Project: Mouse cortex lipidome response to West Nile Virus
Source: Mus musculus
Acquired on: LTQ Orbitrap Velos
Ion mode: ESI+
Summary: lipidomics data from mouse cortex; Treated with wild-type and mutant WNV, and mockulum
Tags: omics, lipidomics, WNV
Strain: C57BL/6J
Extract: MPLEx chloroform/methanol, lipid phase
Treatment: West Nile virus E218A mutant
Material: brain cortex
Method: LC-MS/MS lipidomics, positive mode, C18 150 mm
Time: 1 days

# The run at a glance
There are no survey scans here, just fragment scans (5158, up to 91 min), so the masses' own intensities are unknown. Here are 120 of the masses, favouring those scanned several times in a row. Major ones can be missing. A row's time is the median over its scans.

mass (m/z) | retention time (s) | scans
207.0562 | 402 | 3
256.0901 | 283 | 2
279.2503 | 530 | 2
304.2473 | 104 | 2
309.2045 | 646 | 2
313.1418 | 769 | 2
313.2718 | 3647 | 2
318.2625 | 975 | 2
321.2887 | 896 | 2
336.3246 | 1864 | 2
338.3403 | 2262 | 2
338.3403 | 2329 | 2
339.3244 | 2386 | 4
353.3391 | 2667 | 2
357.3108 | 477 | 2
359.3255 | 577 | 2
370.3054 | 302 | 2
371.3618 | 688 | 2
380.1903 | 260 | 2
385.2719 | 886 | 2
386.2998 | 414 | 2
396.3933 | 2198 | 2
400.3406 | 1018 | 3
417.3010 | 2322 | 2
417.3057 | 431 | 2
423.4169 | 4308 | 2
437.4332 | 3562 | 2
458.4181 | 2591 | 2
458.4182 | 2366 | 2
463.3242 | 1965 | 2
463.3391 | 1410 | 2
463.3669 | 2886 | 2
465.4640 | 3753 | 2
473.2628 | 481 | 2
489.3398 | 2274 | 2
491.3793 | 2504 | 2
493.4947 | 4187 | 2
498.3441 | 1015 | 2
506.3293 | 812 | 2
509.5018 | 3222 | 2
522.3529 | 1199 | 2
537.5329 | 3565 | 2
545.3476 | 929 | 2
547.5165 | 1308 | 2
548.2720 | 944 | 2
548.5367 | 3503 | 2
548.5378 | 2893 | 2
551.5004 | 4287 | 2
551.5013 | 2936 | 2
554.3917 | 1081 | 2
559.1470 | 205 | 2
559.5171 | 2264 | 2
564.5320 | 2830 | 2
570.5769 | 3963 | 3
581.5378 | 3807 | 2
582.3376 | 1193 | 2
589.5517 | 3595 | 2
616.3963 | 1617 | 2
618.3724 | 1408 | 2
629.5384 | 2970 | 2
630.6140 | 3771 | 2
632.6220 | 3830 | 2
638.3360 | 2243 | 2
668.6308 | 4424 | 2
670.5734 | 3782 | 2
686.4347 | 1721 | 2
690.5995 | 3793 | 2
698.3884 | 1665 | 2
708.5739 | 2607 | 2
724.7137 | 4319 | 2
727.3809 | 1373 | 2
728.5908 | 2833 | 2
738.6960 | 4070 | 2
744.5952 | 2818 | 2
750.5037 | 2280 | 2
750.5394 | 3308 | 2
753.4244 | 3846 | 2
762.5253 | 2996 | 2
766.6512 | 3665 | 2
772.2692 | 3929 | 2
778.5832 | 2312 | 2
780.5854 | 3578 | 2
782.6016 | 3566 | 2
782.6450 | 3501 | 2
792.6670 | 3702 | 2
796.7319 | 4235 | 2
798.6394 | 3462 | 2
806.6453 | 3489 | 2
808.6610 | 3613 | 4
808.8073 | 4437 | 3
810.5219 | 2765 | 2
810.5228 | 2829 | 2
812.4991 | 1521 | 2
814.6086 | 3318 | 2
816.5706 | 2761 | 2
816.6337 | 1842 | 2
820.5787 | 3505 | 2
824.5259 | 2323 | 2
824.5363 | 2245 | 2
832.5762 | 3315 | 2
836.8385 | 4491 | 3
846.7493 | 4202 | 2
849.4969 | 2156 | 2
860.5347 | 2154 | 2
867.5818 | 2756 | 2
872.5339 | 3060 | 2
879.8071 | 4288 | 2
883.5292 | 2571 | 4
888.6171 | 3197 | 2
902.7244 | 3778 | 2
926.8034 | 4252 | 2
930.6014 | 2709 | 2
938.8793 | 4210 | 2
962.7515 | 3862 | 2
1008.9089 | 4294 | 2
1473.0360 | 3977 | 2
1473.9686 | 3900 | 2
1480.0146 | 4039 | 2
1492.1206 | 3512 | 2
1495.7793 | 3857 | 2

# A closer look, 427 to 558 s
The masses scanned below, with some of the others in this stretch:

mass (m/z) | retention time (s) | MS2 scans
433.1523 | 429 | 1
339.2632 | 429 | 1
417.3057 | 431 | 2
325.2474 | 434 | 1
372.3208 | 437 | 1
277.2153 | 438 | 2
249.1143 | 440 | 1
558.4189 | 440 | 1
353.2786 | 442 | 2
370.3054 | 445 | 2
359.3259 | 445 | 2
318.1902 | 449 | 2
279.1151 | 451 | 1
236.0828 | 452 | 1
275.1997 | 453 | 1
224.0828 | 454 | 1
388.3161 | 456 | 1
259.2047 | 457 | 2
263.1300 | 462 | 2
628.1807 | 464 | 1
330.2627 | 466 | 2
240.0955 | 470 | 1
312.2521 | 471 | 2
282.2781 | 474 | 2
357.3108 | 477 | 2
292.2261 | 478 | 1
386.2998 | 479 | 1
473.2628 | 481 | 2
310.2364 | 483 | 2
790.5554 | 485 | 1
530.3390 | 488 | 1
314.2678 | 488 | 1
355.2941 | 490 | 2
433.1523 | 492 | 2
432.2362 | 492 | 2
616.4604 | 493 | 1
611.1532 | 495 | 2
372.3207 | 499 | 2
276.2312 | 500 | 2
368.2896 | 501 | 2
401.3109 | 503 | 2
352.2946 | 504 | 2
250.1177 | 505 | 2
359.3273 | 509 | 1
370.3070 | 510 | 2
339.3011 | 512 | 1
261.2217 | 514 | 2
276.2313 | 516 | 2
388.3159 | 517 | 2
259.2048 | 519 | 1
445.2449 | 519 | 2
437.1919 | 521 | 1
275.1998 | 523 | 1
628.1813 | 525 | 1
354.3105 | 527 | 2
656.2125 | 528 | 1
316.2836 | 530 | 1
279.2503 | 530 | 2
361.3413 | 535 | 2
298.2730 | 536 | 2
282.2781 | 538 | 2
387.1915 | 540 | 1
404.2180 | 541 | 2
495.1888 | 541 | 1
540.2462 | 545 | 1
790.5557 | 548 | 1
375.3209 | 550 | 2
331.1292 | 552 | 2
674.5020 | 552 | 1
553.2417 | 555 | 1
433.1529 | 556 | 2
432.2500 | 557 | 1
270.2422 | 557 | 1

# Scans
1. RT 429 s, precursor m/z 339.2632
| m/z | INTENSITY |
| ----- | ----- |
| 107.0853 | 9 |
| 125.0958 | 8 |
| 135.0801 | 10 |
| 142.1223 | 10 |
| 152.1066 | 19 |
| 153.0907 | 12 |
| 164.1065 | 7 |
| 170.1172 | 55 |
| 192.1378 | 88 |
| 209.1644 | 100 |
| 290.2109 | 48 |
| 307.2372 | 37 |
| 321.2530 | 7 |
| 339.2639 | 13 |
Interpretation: Ion C19H35N2O3+, likely [M+H]+ of C19H34N2O3; structure open. (p = 0.91).
Peak assignments:
m/z 107.0853 C8H11+
m/z 125.0958 C8H13O+
m/z 135.0801 C9H11O+
m/z 142.1223 C8H16NO+
m/z 152.1066 C9H14NO+
m/z 153.0907 C9H13O2+
m/z 164.1065 C10H14NO+
m/z 170.1172 C9H16NO2+
m/z 192.1378 C12H18NO+
m/z 209.1644 C12H21N2O+
m/z 290.2109 C18H28NO2+
m/z 307.2372 C18H31N2O2+ loss of CH4O
m/z 321.2530 C19H33N2O2+ loss of H2O
m/z 339.2639 C19H35N2O3+ (precursor)

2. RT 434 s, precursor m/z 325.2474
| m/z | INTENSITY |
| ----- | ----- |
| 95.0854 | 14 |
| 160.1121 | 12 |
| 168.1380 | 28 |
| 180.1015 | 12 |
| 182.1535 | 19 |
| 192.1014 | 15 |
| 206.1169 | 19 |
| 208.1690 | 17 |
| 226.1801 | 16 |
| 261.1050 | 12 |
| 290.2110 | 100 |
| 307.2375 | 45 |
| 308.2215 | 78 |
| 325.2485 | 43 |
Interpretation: Composition C18H33N2O3+; not identified further. (p = 0.92).
Peak assignments:
m/z 95.0854 C7H11+
m/z 160.1121 C11H14N+
m/z 168.1380 C10H18NO+
m/z 180.1015 C10H14NO2+
m/z 182.1535 C11H20NO+
m/z 208.1690 C13H22NO+
m/z 226.1801 C13H24NO2+ loss of C5H9NO
m/z 290.2110 C18H28NO2+ loss of H2O + NH3
m/z 307.2375 C18H31N2O2+ loss of H2O
m/z 308.2215 C18H30NO3+ loss of NH3
m/z 325.2485 C18H33N2O3+ (precursor)

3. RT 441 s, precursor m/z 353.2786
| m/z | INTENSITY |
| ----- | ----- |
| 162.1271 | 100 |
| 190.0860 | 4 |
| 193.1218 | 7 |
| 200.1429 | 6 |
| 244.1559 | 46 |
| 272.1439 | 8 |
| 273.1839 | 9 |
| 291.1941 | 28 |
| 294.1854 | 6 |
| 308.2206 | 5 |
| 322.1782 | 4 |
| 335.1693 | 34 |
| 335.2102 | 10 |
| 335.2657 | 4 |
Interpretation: Best ion formula, uncertain: C20H37N2O3+.

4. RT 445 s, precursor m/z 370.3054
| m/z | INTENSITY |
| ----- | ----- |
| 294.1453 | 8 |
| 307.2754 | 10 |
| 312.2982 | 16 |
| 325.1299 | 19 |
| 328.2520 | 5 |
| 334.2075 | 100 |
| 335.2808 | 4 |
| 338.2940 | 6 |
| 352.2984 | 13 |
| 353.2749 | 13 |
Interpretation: Best ion formula, uncertain: C20H40N3O3+. Another ion of the same compound would help confirm this. Some main peaks are unassigned, so the spectrum may be mixed.

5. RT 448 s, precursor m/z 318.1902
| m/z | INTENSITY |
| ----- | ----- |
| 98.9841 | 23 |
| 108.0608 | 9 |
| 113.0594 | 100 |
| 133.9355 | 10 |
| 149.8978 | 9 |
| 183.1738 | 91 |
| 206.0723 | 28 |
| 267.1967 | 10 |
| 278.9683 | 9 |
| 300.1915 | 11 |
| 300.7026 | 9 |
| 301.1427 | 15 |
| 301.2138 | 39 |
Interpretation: Best ion formula, uncertain: C15H28NO6+. This scan alone may not settle the call. (p = 0.68).
Peak assignments:
m/z 113.0594 C6H9O2+
m/z 183.1738 C12H23O+

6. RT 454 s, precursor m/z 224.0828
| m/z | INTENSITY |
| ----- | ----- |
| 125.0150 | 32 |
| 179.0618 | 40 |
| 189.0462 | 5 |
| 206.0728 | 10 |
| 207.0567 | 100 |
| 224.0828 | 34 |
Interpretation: Composition C12H15ClNO+; not identified further. (p = 1.00).
Peak assignments:
m/z 125.0150 C7H6Cl+ loss of C5H9NO
m/z 179.0618 C11H12Cl+ loss of CH3NO
m/z 189.0462 C12H10Cl+ loss of H2O + NH3
m/z 206.0728 C12H13ClN+ loss of H2O
m/z 207.0567 C12H12ClO+ loss of NH3
m/z 224.0828 C12H15ClNO+ (precursor)

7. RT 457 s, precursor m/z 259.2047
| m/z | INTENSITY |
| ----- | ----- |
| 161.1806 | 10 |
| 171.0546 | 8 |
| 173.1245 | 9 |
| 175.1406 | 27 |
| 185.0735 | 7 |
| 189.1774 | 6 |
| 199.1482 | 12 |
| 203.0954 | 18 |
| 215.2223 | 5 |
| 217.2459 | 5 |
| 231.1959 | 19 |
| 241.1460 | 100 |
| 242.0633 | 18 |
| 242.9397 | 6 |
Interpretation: Best ion formula, uncertain: C18H27O+. This scan alone may not settle the call. Some main peaks are unassigned, so the spectrum may be mixed.

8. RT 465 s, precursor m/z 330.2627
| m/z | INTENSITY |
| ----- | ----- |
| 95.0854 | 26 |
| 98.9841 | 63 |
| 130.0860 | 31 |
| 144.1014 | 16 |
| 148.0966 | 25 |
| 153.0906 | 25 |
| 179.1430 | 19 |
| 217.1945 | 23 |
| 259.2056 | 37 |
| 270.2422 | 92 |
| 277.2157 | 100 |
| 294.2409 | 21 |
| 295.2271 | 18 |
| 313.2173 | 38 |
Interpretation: Best ion formula, uncertain: C18H36NO4+. (p = 0.80).
Peak assignments:
m/z 95.0854 C7H11+
m/z 153.0906 C9H13O2+
m/z 179.1430 C12H19O+
m/z 217.1945 C16H25+
m/z 259.2056 C18H27O+
m/z 270.2422 C16H32NO2+ loss of C2H4O2
m/z 277.2157 C18H29O2+ loss of 2 H2O + NH3
m/z 294.2409 C18H32NO2+ loss of 2 H2O
m/z 295.2271 C18H31O3+ loss of H2O + NH3

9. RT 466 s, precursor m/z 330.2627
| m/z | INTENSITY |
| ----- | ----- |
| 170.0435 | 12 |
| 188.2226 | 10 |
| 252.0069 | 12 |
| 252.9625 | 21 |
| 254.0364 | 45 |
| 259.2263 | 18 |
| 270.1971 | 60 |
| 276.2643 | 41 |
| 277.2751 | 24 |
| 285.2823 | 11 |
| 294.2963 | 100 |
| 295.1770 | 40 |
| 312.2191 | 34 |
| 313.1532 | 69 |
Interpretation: Best ion formula, uncertain: C18H36NO4+. This scan alone may not settle the call. Some main peaks are unassigned, so the spectrum may be mixed.

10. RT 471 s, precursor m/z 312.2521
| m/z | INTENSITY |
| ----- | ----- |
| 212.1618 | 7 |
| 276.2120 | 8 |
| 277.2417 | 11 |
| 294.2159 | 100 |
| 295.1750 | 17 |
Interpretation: Best ion formula, uncertain: C18H34NO3+. Another ion of the same compound would help confirm this. Some main peaks are unassigned, so the spectrum may be mixed.

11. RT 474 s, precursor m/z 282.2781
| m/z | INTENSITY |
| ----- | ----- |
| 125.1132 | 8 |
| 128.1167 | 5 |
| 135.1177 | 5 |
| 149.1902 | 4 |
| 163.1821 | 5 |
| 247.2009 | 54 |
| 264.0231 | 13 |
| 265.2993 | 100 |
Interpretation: Best ion formula, uncertain: C18H36NO+. Some main peaks are unassigned, so the spectrum may be mixed.

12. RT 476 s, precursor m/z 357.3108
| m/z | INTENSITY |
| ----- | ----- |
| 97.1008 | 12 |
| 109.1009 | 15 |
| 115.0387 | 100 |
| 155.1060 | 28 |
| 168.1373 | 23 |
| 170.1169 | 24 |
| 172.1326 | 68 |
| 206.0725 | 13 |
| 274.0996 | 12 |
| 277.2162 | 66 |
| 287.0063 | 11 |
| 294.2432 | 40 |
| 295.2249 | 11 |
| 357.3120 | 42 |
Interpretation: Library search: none. Tentative formulas, best first: C20H41N2O3+, score 0.10. Fragments with one fitting formula: 115.0387 C5H7O3+, 109.1009 C8H13+, 97.1008 C7H13+.

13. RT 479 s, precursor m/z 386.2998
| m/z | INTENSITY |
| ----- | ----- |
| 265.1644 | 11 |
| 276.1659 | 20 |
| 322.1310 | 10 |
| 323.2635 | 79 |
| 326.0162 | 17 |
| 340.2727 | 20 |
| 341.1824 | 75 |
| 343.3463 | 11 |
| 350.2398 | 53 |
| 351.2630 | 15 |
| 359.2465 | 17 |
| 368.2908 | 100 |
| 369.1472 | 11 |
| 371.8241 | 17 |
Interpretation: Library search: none. Formula: undetermined. Precursor loses H2O to 368.2908, H2O + NH3 to 351.2630.

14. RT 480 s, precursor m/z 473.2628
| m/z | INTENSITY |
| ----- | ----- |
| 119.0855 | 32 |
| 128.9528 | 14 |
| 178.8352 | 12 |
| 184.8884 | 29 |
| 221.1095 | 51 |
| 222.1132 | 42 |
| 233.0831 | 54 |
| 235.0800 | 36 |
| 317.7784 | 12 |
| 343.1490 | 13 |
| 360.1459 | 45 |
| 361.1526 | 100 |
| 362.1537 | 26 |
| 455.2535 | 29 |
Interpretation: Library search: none. Formula: undetermined. Precursor loses H2O to 455.2535. Fragments with one fitting formula: 119.0855 C9H11+.

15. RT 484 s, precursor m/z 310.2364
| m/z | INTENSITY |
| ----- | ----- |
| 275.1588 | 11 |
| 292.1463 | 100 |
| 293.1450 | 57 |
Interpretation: Composition C18H32NO3+; not identified further. This scan alone may not settle the call. Some main peaks are unassigned, so the spectrum may be mixed.

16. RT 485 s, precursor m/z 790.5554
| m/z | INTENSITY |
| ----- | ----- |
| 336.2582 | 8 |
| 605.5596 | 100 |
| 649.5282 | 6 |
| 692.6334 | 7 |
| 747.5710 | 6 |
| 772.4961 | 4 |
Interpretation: Best ion formula, uncertain: C42H81NO10P+. (p = 0.78). Likely class: Glycerophospholipids.
Peak assignments:
m/z 605.5596 C36H78O4P+
m/z 649.5282 C40H74O4P+

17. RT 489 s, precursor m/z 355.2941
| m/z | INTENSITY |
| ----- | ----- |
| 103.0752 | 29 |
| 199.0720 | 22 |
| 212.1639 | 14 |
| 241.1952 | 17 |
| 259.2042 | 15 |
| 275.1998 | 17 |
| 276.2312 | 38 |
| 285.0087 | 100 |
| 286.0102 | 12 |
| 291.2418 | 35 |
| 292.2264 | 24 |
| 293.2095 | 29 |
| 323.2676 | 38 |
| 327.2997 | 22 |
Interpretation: Reads as siloxane background ion. (p = 0.95)

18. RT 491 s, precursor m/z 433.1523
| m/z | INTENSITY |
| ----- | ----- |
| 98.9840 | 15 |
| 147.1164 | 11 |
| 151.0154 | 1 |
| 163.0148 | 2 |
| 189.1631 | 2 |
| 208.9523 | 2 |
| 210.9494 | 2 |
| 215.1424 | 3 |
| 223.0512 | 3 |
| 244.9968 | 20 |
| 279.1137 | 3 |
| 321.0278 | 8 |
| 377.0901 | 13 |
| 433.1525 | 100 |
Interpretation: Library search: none. Tentative formulas, best first: C24H27NaO4P+, score 0.10. Precursor loses C4H8 to 377.0901. Fragments with one fitting formula: 147.1164 C11H15+.

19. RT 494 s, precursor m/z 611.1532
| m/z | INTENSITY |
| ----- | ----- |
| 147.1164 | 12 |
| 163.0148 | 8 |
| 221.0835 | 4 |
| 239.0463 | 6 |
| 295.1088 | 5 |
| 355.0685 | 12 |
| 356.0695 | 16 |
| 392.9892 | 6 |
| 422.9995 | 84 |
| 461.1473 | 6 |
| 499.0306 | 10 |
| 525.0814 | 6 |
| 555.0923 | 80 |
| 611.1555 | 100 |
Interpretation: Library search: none. Formula: undetermined. Precursor loses C4H8 to 555.0923. Fragments with one fitting formula: 147.1164 C11H15+.

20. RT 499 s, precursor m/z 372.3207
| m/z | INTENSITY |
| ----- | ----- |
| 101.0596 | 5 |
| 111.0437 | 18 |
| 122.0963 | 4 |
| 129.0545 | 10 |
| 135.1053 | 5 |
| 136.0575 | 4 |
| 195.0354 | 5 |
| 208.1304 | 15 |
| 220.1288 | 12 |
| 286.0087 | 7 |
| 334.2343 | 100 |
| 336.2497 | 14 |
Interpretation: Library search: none. Formula: undetermined. Fragments with one fitting formula: 129.0545 C6H9O3+, 101.0596 C5H9O2+.

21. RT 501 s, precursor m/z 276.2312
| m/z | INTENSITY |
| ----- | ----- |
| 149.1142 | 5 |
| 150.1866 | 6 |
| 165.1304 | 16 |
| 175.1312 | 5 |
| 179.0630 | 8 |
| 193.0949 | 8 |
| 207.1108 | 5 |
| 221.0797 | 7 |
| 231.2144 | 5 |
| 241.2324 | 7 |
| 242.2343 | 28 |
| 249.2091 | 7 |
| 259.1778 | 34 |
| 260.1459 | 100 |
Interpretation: Composition C18H30NO+; not identified further. This scan alone may not settle the call. Some main peaks are unassigned, so the spectrum may be mixed.

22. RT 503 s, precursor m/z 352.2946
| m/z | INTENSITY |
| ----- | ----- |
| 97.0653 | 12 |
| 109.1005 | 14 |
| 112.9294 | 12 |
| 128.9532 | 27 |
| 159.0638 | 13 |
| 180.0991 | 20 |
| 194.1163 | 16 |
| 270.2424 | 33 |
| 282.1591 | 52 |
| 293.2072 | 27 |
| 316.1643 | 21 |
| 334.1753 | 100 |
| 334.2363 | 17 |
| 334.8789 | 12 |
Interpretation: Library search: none. Formula: undetermined. Fragments with one fitting formula: 109.1005 C8H13+, 97.0653 C6H9O+.

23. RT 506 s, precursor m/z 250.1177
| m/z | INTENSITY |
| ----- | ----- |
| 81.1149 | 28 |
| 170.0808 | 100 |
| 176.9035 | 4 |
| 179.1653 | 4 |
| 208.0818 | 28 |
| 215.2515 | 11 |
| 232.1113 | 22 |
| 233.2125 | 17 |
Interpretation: Best ion formula, uncertain: C12H16N3O3+. Some main peaks are unassigned, so the spectrum may be mixed.

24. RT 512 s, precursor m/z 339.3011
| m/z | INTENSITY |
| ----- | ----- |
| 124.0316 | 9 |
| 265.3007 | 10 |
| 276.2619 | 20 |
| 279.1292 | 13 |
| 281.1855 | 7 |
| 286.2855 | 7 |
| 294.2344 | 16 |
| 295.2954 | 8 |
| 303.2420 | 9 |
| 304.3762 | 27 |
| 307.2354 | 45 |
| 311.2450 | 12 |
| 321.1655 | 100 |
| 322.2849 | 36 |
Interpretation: Best ion formula, uncertain: C20H39N2O2+. This scan alone may not settle the call. Some main peaks are unassigned, so the spectrum may be mixed.

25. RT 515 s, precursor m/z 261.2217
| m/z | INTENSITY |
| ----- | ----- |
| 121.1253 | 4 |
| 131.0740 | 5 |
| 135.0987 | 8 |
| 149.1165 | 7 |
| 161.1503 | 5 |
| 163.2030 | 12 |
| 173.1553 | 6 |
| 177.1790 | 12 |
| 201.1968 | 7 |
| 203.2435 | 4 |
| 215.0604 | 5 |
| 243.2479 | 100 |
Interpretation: Composition C18H29O+; not identified further. This scan alone may not settle the call. Some main peaks are unassigned, so the spectrum may be mixed.

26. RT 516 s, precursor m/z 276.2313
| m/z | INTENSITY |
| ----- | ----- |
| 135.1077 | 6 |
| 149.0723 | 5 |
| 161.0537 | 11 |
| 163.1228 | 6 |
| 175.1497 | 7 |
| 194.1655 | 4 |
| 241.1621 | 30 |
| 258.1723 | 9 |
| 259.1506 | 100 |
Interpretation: Composition C18H30NO+; not identified further. This scan alone may not settle the call. Some main peaks are unassigned, so the spectrum may be mixed.

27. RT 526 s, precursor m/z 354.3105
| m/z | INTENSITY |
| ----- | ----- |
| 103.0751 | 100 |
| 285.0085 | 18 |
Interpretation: Reads as siloxane background ion. This scan alone may not settle the call. (p = 0.93)

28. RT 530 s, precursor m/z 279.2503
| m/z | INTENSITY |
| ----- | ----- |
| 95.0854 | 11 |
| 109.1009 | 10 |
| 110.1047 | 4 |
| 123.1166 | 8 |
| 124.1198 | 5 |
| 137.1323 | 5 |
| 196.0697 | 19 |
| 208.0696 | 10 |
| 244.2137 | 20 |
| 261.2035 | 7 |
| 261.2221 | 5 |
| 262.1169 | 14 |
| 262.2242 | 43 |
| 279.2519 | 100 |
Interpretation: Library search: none. Formula: undetermined. Precursor loses NH3 to 262.2242, H2O + NH3 to 244.2137.

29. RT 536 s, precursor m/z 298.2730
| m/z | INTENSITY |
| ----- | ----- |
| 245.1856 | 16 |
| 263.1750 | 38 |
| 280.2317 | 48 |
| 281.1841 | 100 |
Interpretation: Best ion formula, uncertain: C18H36NO2+. This scan alone may not settle the call. Some main peaks are unassigned, so the spectrum may be mixed.

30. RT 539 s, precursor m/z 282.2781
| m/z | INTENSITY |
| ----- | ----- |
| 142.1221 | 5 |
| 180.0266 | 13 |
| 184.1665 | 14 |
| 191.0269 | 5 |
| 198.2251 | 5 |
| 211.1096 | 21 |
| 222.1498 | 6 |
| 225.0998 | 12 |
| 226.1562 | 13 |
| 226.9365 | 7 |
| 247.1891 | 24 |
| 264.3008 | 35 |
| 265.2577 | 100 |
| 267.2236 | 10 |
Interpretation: Best ion formula, uncertain: C18H36NO+. Some main peaks are unassigned, so the spectrum may be mixed.

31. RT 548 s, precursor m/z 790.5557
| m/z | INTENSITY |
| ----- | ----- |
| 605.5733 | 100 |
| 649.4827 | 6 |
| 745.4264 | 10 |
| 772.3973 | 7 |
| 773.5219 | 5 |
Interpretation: Best ion formula, uncertain: C42H81NO10P+. (p = 0.51)

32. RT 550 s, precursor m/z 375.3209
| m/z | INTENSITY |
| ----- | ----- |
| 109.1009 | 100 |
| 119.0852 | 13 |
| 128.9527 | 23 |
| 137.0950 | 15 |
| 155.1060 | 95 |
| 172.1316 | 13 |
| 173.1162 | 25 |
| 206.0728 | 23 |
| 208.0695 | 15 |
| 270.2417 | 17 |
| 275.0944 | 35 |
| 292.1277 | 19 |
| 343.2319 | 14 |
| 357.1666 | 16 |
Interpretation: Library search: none. Formula: undetermined. Fragments with one fitting formula: 119.0852 C9H11+, 109.1009 C8H13+.

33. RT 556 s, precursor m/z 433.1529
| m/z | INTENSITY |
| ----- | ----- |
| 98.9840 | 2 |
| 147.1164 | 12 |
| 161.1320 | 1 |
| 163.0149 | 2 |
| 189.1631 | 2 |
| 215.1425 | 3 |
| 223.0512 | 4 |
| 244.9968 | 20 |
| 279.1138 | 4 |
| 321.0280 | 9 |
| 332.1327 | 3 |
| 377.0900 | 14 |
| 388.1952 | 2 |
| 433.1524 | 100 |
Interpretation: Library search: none. Formula: undetermined. Precursor loses C4H8 to 377.0900. Fragments with one fitting formula: 161.1320 C12H17+, 147.1164 C11H15+.

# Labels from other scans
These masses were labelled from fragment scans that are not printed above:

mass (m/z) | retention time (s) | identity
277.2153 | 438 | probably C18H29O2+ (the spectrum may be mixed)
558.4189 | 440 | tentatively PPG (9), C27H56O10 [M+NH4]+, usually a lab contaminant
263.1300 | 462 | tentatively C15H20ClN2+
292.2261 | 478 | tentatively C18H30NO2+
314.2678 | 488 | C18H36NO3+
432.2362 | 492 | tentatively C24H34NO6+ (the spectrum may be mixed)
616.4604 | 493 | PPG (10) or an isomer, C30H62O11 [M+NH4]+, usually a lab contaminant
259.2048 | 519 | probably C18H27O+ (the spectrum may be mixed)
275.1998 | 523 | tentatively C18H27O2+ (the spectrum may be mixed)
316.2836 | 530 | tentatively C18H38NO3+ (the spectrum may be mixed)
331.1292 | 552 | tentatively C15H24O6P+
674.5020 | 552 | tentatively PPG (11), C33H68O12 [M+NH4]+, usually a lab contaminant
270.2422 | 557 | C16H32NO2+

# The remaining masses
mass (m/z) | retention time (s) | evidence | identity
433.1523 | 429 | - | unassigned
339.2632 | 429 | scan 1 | probably C19H34N2O3 [M+H]+
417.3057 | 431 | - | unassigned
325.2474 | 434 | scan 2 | C18H33N2O3+
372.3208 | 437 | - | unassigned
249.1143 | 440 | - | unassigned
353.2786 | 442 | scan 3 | tentatively C20H37N2O3+
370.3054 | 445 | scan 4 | tentatively C20H40N3O3+ (the spectrum may be mixed)
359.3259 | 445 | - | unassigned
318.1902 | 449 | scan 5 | tentatively C15H28NO6+
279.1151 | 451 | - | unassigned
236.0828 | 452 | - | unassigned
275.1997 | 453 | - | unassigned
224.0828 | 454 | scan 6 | C12H15ClNO+
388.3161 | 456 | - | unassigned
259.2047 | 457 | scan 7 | tentatively C18H27O+ (the spectrum may be mixed)
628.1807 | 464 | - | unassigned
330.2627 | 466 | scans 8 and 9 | tentatively C18H36NO4+
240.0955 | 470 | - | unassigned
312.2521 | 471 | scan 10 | tentatively C18H34NO3+ (the spectrum may be mixed)
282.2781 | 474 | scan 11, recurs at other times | tentatively C18H36NO+ (the spectrum may be mixed) (perhaps background, or a peak's tail)
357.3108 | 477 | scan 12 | unassigned
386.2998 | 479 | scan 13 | unassigned
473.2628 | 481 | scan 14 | unassigned
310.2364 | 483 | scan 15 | probably C18H32NO3+ (the spectrum may be mixed)
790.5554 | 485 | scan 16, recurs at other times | tentatively C42H81NO10P+ (perhaps background, or a peak's tail)
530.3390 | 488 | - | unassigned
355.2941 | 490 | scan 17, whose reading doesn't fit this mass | unassigned
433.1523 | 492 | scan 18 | unassigned
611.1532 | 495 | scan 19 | unassigned
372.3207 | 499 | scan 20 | unassigned
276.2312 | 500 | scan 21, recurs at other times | probably C18H30NO+ (the spectrum may be mixed) (perhaps background, or a peak's tail)
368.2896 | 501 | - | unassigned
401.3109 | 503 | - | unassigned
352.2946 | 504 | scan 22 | unassigned
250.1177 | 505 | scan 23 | tentatively C12H16N3O3+ (the spectrum may be mixed)
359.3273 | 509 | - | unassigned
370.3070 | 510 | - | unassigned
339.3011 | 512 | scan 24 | tentatively C20H39N2O2+ (the spectrum may be mixed)
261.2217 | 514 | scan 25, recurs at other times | probably C18H29O+ (the spectrum may be mixed) (perhaps background, or a peak's tail)
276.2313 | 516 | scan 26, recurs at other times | probably C18H30NO+ (the spectrum may be mixed) (perhaps background, or a peak's tail)
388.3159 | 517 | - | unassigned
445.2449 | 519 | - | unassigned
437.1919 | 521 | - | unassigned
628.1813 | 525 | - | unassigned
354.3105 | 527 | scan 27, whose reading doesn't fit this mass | unassigned
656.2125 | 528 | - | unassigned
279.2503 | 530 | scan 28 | unassigned
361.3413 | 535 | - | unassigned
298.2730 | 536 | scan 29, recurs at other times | tentatively C18H36NO2+ (the spectrum may be mixed) (perhaps background, or a peak's tail)
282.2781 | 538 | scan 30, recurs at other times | tentatively C18H36NO+ (the spectrum may be mixed) (perhaps background, or a peak's tail)
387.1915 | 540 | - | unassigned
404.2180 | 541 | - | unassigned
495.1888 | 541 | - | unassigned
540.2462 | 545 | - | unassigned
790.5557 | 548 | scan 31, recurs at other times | tentatively C42H81NO10P+ (perhaps background, or a peak's tail)
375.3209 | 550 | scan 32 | unassigned
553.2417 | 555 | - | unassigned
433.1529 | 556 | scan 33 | unassigned
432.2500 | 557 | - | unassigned